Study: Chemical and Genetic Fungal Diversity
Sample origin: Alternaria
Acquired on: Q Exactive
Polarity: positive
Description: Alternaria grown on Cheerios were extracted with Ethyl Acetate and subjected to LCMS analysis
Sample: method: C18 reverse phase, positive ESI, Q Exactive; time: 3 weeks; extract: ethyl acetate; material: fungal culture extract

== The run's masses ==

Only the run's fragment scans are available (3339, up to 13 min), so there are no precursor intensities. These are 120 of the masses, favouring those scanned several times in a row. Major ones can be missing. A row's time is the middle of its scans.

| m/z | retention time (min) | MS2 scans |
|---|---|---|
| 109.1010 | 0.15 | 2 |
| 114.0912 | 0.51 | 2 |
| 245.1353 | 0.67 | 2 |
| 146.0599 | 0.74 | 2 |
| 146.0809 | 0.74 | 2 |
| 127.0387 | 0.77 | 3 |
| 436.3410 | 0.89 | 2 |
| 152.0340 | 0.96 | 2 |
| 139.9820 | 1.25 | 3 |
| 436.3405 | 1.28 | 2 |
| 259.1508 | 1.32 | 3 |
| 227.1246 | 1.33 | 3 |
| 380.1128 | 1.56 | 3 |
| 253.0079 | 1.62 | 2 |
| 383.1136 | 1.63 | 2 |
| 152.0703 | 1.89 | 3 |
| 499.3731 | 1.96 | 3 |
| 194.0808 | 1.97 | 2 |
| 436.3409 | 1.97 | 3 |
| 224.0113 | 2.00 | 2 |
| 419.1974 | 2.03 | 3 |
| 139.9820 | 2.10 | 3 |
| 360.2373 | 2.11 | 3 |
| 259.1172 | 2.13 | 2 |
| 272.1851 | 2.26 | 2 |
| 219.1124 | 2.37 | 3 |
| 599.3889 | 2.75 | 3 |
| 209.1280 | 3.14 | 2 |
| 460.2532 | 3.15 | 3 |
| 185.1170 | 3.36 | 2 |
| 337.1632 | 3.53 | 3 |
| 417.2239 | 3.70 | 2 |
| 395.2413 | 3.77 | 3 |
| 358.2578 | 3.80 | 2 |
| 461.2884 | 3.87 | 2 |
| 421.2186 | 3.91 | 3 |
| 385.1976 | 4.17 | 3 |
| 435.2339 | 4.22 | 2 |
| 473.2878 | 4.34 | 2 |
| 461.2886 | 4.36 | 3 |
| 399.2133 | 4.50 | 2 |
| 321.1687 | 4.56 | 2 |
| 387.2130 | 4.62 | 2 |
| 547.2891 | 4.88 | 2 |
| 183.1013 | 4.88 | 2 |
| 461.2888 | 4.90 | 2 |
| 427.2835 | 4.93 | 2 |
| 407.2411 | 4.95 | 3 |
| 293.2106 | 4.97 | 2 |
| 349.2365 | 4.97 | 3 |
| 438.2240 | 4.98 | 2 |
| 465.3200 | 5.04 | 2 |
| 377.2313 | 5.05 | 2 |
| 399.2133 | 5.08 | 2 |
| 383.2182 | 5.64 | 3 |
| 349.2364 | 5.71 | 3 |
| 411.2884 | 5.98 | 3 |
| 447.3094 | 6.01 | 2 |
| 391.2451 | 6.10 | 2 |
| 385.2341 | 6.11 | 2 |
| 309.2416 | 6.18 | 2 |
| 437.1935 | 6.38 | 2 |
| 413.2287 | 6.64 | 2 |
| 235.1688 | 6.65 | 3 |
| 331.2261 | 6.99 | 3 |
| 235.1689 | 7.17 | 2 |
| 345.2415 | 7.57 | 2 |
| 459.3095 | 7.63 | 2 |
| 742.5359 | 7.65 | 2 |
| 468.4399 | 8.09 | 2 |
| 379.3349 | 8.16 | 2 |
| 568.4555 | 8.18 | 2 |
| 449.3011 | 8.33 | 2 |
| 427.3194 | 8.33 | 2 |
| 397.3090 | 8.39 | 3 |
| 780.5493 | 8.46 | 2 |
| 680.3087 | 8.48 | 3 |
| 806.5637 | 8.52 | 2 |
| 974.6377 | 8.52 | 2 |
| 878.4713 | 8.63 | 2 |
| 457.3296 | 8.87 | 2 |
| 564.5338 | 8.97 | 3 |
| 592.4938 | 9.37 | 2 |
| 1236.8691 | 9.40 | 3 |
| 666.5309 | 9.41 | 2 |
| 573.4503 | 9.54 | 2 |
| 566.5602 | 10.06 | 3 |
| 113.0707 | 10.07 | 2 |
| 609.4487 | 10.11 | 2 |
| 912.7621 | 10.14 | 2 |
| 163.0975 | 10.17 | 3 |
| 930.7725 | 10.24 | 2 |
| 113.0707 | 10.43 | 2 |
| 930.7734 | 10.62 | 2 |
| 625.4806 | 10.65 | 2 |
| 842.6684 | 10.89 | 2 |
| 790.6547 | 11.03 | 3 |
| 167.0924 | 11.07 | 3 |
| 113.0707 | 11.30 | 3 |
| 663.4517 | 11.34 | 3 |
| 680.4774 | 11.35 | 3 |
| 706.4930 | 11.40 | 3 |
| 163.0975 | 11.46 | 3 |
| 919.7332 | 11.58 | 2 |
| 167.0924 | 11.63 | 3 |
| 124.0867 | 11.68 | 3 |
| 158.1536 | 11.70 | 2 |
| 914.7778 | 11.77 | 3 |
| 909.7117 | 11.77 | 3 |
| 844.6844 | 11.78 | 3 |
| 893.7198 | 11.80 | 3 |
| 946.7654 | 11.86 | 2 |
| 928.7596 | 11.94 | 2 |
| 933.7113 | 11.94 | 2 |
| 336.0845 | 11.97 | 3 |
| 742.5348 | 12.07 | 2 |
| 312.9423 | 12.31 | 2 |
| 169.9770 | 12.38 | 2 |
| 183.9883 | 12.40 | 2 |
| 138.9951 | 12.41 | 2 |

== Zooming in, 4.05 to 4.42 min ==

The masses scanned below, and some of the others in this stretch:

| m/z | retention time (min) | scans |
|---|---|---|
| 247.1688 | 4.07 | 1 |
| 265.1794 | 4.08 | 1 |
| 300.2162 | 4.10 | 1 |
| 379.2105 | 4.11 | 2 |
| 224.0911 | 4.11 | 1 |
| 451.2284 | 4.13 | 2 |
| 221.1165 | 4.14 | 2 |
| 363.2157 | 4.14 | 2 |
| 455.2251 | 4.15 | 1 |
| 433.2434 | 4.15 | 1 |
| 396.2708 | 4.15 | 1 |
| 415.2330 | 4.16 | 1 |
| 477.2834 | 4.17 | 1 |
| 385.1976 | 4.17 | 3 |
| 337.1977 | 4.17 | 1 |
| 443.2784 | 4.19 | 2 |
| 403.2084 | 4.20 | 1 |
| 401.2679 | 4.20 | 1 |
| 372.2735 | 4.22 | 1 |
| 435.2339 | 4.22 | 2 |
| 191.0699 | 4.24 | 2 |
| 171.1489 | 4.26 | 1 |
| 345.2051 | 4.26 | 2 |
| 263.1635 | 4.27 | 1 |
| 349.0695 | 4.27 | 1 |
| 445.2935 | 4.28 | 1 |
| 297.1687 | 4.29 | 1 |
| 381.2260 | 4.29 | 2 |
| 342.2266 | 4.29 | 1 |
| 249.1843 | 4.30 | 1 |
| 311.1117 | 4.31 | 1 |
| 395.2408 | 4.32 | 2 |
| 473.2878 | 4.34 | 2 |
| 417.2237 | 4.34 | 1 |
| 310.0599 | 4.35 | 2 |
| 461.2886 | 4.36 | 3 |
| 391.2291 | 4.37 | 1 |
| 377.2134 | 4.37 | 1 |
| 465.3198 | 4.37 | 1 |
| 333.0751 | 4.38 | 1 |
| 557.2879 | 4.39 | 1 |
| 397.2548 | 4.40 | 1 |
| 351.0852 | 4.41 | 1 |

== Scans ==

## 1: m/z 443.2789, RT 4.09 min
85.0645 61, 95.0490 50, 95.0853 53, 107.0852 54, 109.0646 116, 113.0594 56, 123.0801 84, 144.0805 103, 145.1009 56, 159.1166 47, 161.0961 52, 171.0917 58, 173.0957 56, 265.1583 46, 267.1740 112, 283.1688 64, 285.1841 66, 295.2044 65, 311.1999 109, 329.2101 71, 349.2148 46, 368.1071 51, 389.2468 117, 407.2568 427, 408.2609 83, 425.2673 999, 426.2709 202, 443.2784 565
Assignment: The ion is C27H39O5+. (p = 1.00).
Peaks:
- 85.0645 C5H9O+
- 95.0490 C6H7O+
- 95.0853 C7H11+
- 107.0852 C8H11+
- 109.0646 C7H9O+
- 113.0594 C6H9O2+
- 123.0801 C8H11O+
- 145.1009 C11H13+
- 159.1166 C12H15+
- 161.0961 C11H13O+
- 173.0957 C12H13O+
- 265.1583 C19H21O+
- 267.1740 C19H23O+
- 283.1688 C19H23O2+
- 285.1841 C19H25O2+
- 295.2044 C21H27O+
- 311.1999 C21H27O2+
- 329.2101 C21H29O3+
- 349.2148 C24H29O2+
- 389.2468 C27H33O2+ loss of 3 H2O
- 407.2568 C27H35O3+ loss of 2 H2O
- 425.2673 C27H37O4+ loss of H2O
- 443.2784 C27H39O5+ precursor

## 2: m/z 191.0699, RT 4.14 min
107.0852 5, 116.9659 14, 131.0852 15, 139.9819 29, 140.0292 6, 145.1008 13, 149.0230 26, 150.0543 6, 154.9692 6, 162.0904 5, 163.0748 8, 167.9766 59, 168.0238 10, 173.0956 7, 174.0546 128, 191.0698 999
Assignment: Reads as calcium adduct ion (CaC5H15N2O3+). (p = 0.57)

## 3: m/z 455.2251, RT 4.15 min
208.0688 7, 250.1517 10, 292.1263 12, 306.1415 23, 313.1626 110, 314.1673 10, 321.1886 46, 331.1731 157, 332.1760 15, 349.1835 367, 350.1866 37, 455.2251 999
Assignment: [M+Na]+ of C22H32N4O5; a weak lead is CC(C)CC1NC(=O)C(C)N(C)C(=O)CNC(=O)C(C(O)c2ccccc2)N(C)C1=O or something close to it. (p = 0.52).
Peaks:
- 306.1415 C13H21N3NaO4+
- 313.1626 C15H22N4NaO2+
- 321.1886 C14H26N4NaO3+
- 331.1731 C15H24N4NaO3+
- 349.1835 C15H26N4NaO4+
- 455.2251 C22H32N4NaO5+ precursor

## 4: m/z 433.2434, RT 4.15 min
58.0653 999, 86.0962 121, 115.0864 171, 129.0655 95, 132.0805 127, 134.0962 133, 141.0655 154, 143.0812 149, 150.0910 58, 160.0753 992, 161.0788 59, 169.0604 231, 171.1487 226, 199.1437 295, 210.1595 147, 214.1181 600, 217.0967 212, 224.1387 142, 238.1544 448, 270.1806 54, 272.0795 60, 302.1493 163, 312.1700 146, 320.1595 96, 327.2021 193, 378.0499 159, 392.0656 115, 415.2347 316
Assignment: Elutes with scan 3, and together they fit one molecule, C22H32N4O5, as [M+Na]+ there and [M+H]+ here. [M+H]+ of C22H32N4O5; a weak lead is CC(C)CC1NC(=O)C(C)N(C)C(=O)CNC(=O)C(C(O)c2ccccc2)N(C)C1=O or something close to it. (p = 0.66). Likely class: Carboxylic acids and derivatives.
Peaks:
- 58.0653 C3H8N+
- 86.0962 C5H12N+
- 115.0864 C5H11N2O+
- 129.0655 C5H9N2O2+
- 132.0805 C9H10N+
- 134.0962 C9H12N+
- 141.0655 C6H9N2O2+
- 143.0812 C6H11N2O2+
- 150.0910 C9H12NO+
- 160.0753 C10H10NO+
- 169.0604 C7H9N2O3+
- 171.1487 C9H19N2O+
- 199.1437 C10H19N2O2+
- 210.1595 C11H20N3O+
- 214.1181 C9H16N3O3+
- 217.0967 C12H13N2O2+
- 224.1387 C11H18N3O2+
- 238.1544 C12H20N3O2+
- 270.1806 C13H24N3O3+
- 302.1493 C16H20N3O3+
- 312.1700 C18H22N3O2+
- 320.1595 C16H22N3O4+
- 327.2021 C15H27N4O4+

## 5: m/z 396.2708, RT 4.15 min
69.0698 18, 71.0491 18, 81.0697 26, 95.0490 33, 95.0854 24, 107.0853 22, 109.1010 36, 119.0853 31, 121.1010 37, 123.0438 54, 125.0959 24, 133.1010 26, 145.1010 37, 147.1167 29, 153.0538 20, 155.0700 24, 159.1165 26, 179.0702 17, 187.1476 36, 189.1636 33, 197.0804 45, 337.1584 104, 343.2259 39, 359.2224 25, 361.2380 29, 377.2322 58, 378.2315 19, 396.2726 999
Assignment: Likely formula C20H39NO5 ([M+Na]+, ion C20H39NNaO5+). This ion alone may not settle the call. (p = 0.86).
Peaks:
- 69.0698 C5H9+
- 71.0491 C4H7O+
- 81.0697 C6H9+
- 95.0490 C6H7O+
- 95.0854 C7H11+
- 107.0853 C8H11+
- 109.1010 C8H13+
- 119.0853 C9H11+
- 123.0438 C7H7O2+
- 125.0959 C8H13O+
- 133.1010 C10H13+
- 145.1010 C11H13+
- 147.1167 C11H15+
- 153.0538 C8H9O3+
- 155.0700 C8H11O3+
- 159.1165 C12H15+
- 179.0702 C10H11O3+
- 187.1476 C14H19+
- 189.1636 C14H21+
- 197.0804 C10H13O4+
- 396.2726 C20H39NNaO5+ precursor

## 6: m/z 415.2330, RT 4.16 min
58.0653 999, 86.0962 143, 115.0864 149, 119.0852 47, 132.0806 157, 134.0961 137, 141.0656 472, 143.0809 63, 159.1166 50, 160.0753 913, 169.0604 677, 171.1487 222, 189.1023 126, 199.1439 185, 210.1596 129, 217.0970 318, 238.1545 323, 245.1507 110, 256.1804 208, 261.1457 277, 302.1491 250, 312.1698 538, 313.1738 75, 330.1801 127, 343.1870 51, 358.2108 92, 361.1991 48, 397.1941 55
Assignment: [M+H]+ of C22H30N4O4; a weak lead is Tentoxin, CC(C)CC1NC(=O)C(C)N(C)C(=O)CNC(=O)C(=Cc2ccccc2)N(C)C1=O or something close to it. (p = 0.67). Likely class: Carboxylic acids and derivatives.
Peaks:
- 58.0653 C3H8N+
- 86.0962 C5H12N+
- 115.0864 C5H11N2O+
- 119.0852 C9H11+
- 132.0806 C9H10N+
- 134.0961 C9H12N+
- 141.0656 C6H9N2O2+
- 143.0809 C6H11N2O2+
- 159.1166 C12H15+
- 160.0753 C10H10NO+
- 169.0604 C7H9N2O3+
- 171.1487 C9H19N2O+
- 189.1023 C11H13N2O+
- 199.1439 C10H19N2O2+
- 210.1596 C11H20N3O+
- 217.0970 C12H13N2O2+
- 238.1545 C12H20N3O2+
- 256.1804 C16H22N3+
- 261.1457 C14H19N3O2+•
- 302.1491 C16H20N3O3+
- 312.1698 C18H22N3O2+
- 330.1801 C18H24N3O3+ loss of C4H7NO
- 358.2108 C20H28N3O3+ loss of C2H3NO

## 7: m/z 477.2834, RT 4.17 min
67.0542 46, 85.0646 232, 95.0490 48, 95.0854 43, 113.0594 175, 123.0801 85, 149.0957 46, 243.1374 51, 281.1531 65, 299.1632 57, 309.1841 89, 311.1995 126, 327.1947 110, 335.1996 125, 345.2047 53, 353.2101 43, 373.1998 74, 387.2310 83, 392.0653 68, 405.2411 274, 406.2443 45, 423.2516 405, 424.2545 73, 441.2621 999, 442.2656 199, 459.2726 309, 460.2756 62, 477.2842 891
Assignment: The ion is C27H41O7+. (p = 1.00).
Peaks:
- 67.0542 C5H7+
- 85.0646 C5H9O+
- 95.0490 C6H7O+
- 95.0854 C7H11+
- 113.0594 C6H9O2+
- 123.0801 C8H11O+
- 149.0957 C10H13O+
- 243.1374 C16H19O2+
- 299.1632 C19H23O3+
- 311.1995 C21H27O2+
- 327.1947 C21H27O3+
- 345.2047 C21H29O4+
- 373.1998 C22H29O5+
- 387.2310 C27H31O2+
- 405.2411 C27H33O3+
- 423.2516 C27H35O4+ loss of 3 H2O
- 441.2621 C27H37O5+ loss of 2 H2O
- 459.2726 C27H39O6+ loss of H2O
- 477.2842 C27H41O7+ precursor

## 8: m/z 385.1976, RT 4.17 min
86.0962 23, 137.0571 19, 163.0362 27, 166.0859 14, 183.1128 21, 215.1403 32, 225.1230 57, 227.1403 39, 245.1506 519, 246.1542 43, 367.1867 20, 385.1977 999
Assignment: Likely formula C21H30O5 ([M+Na]+, ion C21H30NaO5+). (p = 0.83).
Peaks:
- 163.0362 C7H8NaO3+
- 215.1403 C13H20NaO+
- 227.1403 C14H20NaO+
- 245.1506 C14H22NaO2+
- 385.1977 C21H30NaO5+ precursor
Chance of each structure for C21H30O5 [M+Na]+:
- Talarolutin A, CC1CC(=O)C2=C(O1)OC1(C)CCC3C(C)(C)C(O)CC(=O)C3(C)C1C2, p=0.09
- CC1CC(=O)C2=C(O1)OC1(C)CCC3(O)C(C)(C)CCC(=O)C3(C)C1C2, p=0.06
- not listed, p=0.85

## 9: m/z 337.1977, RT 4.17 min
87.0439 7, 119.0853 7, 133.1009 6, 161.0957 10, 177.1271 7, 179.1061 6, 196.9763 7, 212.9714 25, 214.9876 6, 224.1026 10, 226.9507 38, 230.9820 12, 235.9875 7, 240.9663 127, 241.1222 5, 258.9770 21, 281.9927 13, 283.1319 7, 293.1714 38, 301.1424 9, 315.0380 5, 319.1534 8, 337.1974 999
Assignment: Best ion formula, uncertain: C15H25N6O3+. This scan alone may not settle the call.

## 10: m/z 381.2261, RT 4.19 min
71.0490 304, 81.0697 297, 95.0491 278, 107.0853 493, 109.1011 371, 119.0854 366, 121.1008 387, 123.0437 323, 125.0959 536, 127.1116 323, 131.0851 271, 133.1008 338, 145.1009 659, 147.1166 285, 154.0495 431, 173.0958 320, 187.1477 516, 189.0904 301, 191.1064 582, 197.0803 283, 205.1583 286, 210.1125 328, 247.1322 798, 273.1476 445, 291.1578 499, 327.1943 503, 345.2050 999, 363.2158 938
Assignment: Level 4: C21H33O6+.
Peaks:
- 71.0490 C4H7O+
- 81.0697 C6H9+
- 95.0491 C6H7O+
- 107.0853 C8H11+
- 109.1011 C8H13+
- 119.0854 C9H11+
- 123.0437 C7H7O2+
- 125.0959 C8H13O+
- 127.1116 C8H15O+
- 131.0851 C10H11+
- 133.1008 C10H13+
- 145.1009 C11H13+
- 147.1166 C11H15+
- 173.0958 C12H13O+
- 187.1477 C14H19+
- 189.0904 C12H13O2+
- 191.1064 C12H15O2+
- 197.0803 C10H13O4+
- 205.1583 C14H21O+
- 247.1322 C15H19O3+
- 291.1578 C17H23O4+ loss of C4H10O2
- 327.1943 C21H27O3+ loss of 3 H2O
- 345.2050 C21H29O4+ loss of 2 H2O
- 363.2158 C21H31O5+ loss of H2O

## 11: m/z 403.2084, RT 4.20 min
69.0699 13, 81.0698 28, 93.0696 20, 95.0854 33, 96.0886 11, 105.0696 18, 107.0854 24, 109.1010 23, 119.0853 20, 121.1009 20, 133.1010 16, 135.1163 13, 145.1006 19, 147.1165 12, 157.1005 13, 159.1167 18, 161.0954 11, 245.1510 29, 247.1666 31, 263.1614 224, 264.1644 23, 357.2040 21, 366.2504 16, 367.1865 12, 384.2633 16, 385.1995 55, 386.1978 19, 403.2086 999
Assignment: Likely formula C21H32O6 ([M+Na]+, ion C21H32NaO6+). (p = 0.84).
Peaks:
- 69.0699 C5H9+
- 81.0698 C6H9+
- 93.0696 C7H9+
- 95.0854 C7H11+
- 105.0696 C8H9+
- 107.0854 C8H11+
- 109.1010 C8H13+
- 119.0853 C9H11+
- 133.1010 C10H13+
- 135.1163 C10H15+
- 145.1006 C11H13+
- 147.1165 C11H15+
- 157.1005 C12H13+
- 159.1167 C12H15+
- 161.0954 C11H13O+
- 245.1510 C14H22NaO2+
- 247.1666 C14H24NaO2+
- 263.1614 C14H24NaO3+
- 357.2040 C20H30NaO4+ loss of CH2O2
- 403.2086 C21H32NaO6+ precursor

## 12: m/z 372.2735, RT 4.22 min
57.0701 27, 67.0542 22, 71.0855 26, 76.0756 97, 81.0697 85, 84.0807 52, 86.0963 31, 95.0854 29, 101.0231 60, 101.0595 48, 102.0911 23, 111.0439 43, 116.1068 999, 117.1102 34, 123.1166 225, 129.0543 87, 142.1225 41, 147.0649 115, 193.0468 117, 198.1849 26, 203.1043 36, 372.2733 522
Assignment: Likely formula C20H37NO5 ([M+H]+, ion C20H38NO5+). (p = 0.89). Likely class: Fatty Acyls.
Peaks:
- 76.0756 C3H10NO+
- 81.0697 C6H9+
- 84.0807 C5H10N+
- 101.0231 C4H5O3+
- 101.0595 C5H9O2+
- 111.0439 C6H7O2+
- 116.1068 C6H14NO+
- 123.1166 C9H15+
- 129.0543 C6H9O3+
- 142.1225 C8H16NO+
- 147.0649 C6H11O4+
- 372.2733 C20H38NO5+ precursor
Chance of each structure for C20H37NO5 [M+H]+:
- CCOC(=O)CCCCC(=O)OC1CC(C)(C)N(CCOC)C(C)(C)C1 (in silico), p=0.13
- not listed, p=0.87

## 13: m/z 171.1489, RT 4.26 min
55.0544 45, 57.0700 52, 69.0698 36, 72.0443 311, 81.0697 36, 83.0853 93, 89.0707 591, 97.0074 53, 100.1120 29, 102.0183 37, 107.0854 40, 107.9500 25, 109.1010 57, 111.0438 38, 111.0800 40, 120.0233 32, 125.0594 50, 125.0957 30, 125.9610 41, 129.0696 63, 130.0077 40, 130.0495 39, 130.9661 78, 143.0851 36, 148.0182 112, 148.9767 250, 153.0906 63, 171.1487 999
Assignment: [M+H]+ of C9H18N2O; a weak lead is 3-Cyclohexyl-1,1-dimethylurea, CN(C)C(=O)NC1CCCCC1 or something close to it. (p = 0.56).
Peaks:
- 55.0544 C4H7+
- 57.0700 C4H9+
- 69.0698 C5H9+
- 72.0443 C3H6NO+ loss of C6H13N
- 81.0697 C6H9+ loss of C3H10N2O
- 83.0853 C6H11+ loss of C3H8N2O
- 89.0707 C3H9N2O+ loss of C6H10
- 100.1120 C6H14N+ loss of C3H5NO
- 107.0854 C8H11+
- 109.1010 C8H13+ loss of CH6N2O
- 111.0800 C7H11O+ loss of C2H8N2
- 125.0957 C8H13O+ loss of CH6N2
- 171.1487 C9H19N2O+ precursor
Chance of each structure for C9H18N2O [M+H]+:
- 3-Cyclohexyl-1,1-dimethylurea, CN(C)C(=O)NC1CCCCC1, p=0.47
- not listed, p=0.53

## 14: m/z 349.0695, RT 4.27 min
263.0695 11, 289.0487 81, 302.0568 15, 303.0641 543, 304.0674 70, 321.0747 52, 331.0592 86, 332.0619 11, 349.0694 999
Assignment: Likely formula C20H12O6 ([M+H]+, ion C20H13O6+). (p = 0.86).
Peaks:
- 303.0641 C19H11O4+ loss of CH2O2
- 321.0747 C19H13O5+ loss of CO
- 331.0592 C20H11O5+ loss of H2O
- 349.0694 C20H13O6+ precursor
Chance of each structure for C20H12O6 [M+H]+:
- O=c1ccc2c3c4c(c(O)cc3c3ccc(O)c1c3-2)C(O)C1OC1C=4O, p=0.18
- Daldinone B, O=C1C(O)c2c(O)cc3c(c2C2OC12)-c1ccc(O)c2c(O)ccc-3c12, p=0.04
- Altertoxin III, O=C1c2c(O)ccc3c2C(c2ccc(O)c4c2C3C2OC2C4=O)C2OC12, p=0.04
- O=C1c2c(O)ccc3c2C(C2OC12)C1c2c-3ccc(O)c2C(=O)C2OC21 (in silico), p=0.04
- not listed, p=0.70

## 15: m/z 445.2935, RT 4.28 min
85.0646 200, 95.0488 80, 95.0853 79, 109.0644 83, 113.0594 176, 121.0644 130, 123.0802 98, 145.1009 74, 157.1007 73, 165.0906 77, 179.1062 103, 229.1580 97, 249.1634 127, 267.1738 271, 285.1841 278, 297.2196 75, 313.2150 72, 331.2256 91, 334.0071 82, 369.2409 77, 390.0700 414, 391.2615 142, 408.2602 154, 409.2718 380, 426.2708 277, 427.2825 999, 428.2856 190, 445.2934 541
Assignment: Likely formula C27H40O5 ([M+H]+, ion C27H41O5+). (p = 0.81). Likely class: Steroids and steroid derivatives.
Peaks:
- 85.0646 C5H9O+
- 95.0488 C6H7O+
- 95.0853 C7H11+
- 109.0644 C7H9O+
- 113.0594 C6H9O2+
- 121.0644 C8H9O+
- 123.0802 C8H11O+
- 145.1009 C11H13+
- 157.1007 C12H13+
- 165.0906 C10H13O2+
- 179.1062 C11H15O2+
- 229.1580 C16H21O+
- 267.1738 C19H23O+
- 285.1841 C19H25O2+
- 313.2150 C21H29O2+
- 331.2256 C21H31O3+
- 369.2409 C24H33O3+ loss of C3H8O2
- 391.2615 C27H35O2+ loss of 3 H2O
- 409.2718 C27H37O3+ loss of 2 H2O
- 427.2825 C27H39O4+ loss of H2O
- 445.2934 C27H41O5+ precursor

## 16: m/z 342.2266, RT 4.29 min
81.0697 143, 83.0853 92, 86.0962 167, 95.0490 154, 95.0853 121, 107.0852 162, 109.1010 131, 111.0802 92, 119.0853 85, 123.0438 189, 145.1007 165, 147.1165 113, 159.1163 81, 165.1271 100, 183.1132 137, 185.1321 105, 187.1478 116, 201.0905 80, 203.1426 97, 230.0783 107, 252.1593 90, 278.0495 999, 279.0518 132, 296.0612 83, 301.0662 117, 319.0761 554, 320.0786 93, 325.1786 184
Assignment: The ion is C18H32NO5+. This scan alone may not settle the call. Much of the strong signal is not assigned to this ion.

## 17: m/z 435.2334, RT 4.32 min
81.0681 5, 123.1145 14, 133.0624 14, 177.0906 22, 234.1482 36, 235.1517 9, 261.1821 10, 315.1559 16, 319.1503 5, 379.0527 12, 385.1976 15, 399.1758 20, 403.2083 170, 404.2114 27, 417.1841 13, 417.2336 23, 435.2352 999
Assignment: Likely formula C22H36O7 ([M+Na]+, ion C22H36NaO7+). (p = 0.96).
Peaks:
- 133.0624 C7H10NaO+
- 177.0906 C11H13O2+
- 261.1821 C15H26NaO2+
- 315.1559 C17H24NaO4+
- 403.2083 C21H32NaO6+ loss of CH4O
- 435.2352 C22H36NaO7+ precursor

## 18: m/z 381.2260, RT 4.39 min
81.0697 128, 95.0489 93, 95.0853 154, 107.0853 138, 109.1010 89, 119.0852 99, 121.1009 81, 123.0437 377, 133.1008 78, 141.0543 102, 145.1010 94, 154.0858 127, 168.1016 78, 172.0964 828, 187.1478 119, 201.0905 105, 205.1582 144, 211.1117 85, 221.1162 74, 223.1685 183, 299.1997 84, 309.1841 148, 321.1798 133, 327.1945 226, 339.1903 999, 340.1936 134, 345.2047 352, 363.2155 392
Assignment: Likely formula C21H32O6 ([M+H]+, ion C21H33O6+). (p = 0.80).
Peaks:
- 81.0697 C6H9+
- 95.0489 C6H7O+
- 95.0853 C7H11+
- 107.0853 C8H11+
- 109.1010 C8H13+
- 119.0852 C9H11+
- 123.0437 C7H7O2+
- 133.1008 C10H13+
- 141.0543 C7H9O3+
- 145.1010 C11H13+
- 187.1478 C14H19+
- 201.0905 C13H13O2+
- 205.1582 C14H21O+
- 221.1162 C13H17O3+
- 223.1685 C14H23O2+
- 299.1997 C20H27O2+
- 309.1841 C21H25O2+
- 327.1945 C21H27O3+ loss of 3 H2O
- 345.2047 C21H29O4+ loss of 2 H2O
- 363.2155 C21H31O5+ loss of H2O

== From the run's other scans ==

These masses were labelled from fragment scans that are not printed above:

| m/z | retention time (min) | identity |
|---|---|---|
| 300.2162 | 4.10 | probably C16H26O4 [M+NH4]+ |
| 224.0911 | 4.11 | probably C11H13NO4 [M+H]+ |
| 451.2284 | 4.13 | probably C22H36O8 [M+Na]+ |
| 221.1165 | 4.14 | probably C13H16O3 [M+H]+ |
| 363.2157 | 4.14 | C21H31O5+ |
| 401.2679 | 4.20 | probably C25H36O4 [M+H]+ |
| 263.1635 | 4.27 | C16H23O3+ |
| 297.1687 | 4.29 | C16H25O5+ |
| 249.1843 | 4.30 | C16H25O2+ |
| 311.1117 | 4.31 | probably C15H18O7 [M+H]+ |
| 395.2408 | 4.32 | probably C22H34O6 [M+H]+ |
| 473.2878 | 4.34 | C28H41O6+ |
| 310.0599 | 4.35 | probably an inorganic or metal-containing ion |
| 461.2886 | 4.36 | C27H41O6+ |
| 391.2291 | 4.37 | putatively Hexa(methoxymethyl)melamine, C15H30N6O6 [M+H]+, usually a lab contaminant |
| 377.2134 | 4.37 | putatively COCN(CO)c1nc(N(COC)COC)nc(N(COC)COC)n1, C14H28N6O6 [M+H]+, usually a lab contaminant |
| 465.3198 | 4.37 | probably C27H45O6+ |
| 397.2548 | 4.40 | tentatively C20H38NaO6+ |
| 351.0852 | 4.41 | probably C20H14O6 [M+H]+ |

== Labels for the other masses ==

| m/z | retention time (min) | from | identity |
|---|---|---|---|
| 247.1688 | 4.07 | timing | probably [M+H-2H2O]+ of the molecule that gives 300.2162 (C16H26O4) |
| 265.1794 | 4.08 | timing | probably [M+H-H2O]+ of the molecule that gives 300.2162 (C16H26O4) |
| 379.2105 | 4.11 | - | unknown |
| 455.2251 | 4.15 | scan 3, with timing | probably [M+Na]+ of the molecule that gives 433.2434 (C22H32N4O5) |
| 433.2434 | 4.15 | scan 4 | tentatively CC(C)CC1NC(=O)C(C)N(C)C(=O)CNC(=O)C(C(O)c2ccccc2)N(C)C1=O or an isomer, C22H32N4O5 [M+H]+ |
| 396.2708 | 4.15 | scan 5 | probably C20H39NO5 [M+Na]+ |
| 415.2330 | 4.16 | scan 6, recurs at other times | tentatively Tentoxin or an isomer, C22H30N4O4 [M+H]+ (perhaps background, or a peak's tail) |
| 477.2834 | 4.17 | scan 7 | C27H41O7+ |
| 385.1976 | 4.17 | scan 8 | probably C21H30O5 [M+Na]+ |
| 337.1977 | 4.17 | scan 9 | tentatively C15H25N6O3+ |
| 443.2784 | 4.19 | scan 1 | C27H39O5+ |
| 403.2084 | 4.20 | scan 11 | probably C21H32O6 [M+Na]+ |
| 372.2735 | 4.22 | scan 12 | probably C20H37NO5 [M+H]+ |
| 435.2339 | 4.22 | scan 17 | probably C22H36O7 [M+Na]+ |
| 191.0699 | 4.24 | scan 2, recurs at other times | probably a calcium adduct ion (perhaps background, or a peak's tail) |
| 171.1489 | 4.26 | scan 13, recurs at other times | tentatively 3-Cyclohexyl-1,1-dimethylurea or an isomer, C9H18N2O [M+H]+ (perhaps background, or a peak's tail) |
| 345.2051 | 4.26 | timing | probably [M+H-2H2O]+ of the molecule that gives 381.2260 (C21H32O6) |
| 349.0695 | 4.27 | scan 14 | probably C20H12O6 [M+H]+ |
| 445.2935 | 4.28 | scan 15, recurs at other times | probably C27H40O5 [M+H]+ (perhaps background, or a peak's tail) |
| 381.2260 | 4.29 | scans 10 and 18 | probably C21H32O6 [M+H]+ |
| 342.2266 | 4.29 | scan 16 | probably C18H32NO5+ (the spectrum may be mixed) |
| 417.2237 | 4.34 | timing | probably [M+Na]+ of the molecule that gives 395.2408 (C22H34O6) |
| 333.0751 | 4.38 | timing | probably [M+H-H2O]+ of the molecule that gives 351.0852 (C20H14O6) |
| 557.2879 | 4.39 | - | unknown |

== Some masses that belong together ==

- At 4.10 min, 3 masses probably come from one molecule, C16H26O4: 300.2162 [M+NH4]+, 265.1794 [M+H-H2O]+ and 247.1688 [M+H-2H2O]+.
- At 4.15 min, 2 masses probably come from one molecule, tentatively CC(C)CC1NC(=O)C(C)N(C)C(=O)CNC(=O)C(C(O)c2ccccc2)N(C)C1=O or an isomer (C22H32N4O5): 433.2434 [M+H]+ and 455.2251 [M+Na]+.
- At 4.29 min, 2 masses probably come from one molecule, C21H32O6: 381.2260 [M+H]+ and 345.2051 [M+H-2H2O]+.
- At 4.32 min, 2 masses probably come from one molecule, C22H34O6: 395.2408 [M+H]+ and 417.2237 [M+Na]+.
- At 4.41 min, 2 masses probably come from one molecule, C20H14O6: 351.0852 [M+H]+ and 333.0751 [M+H-H2O]+.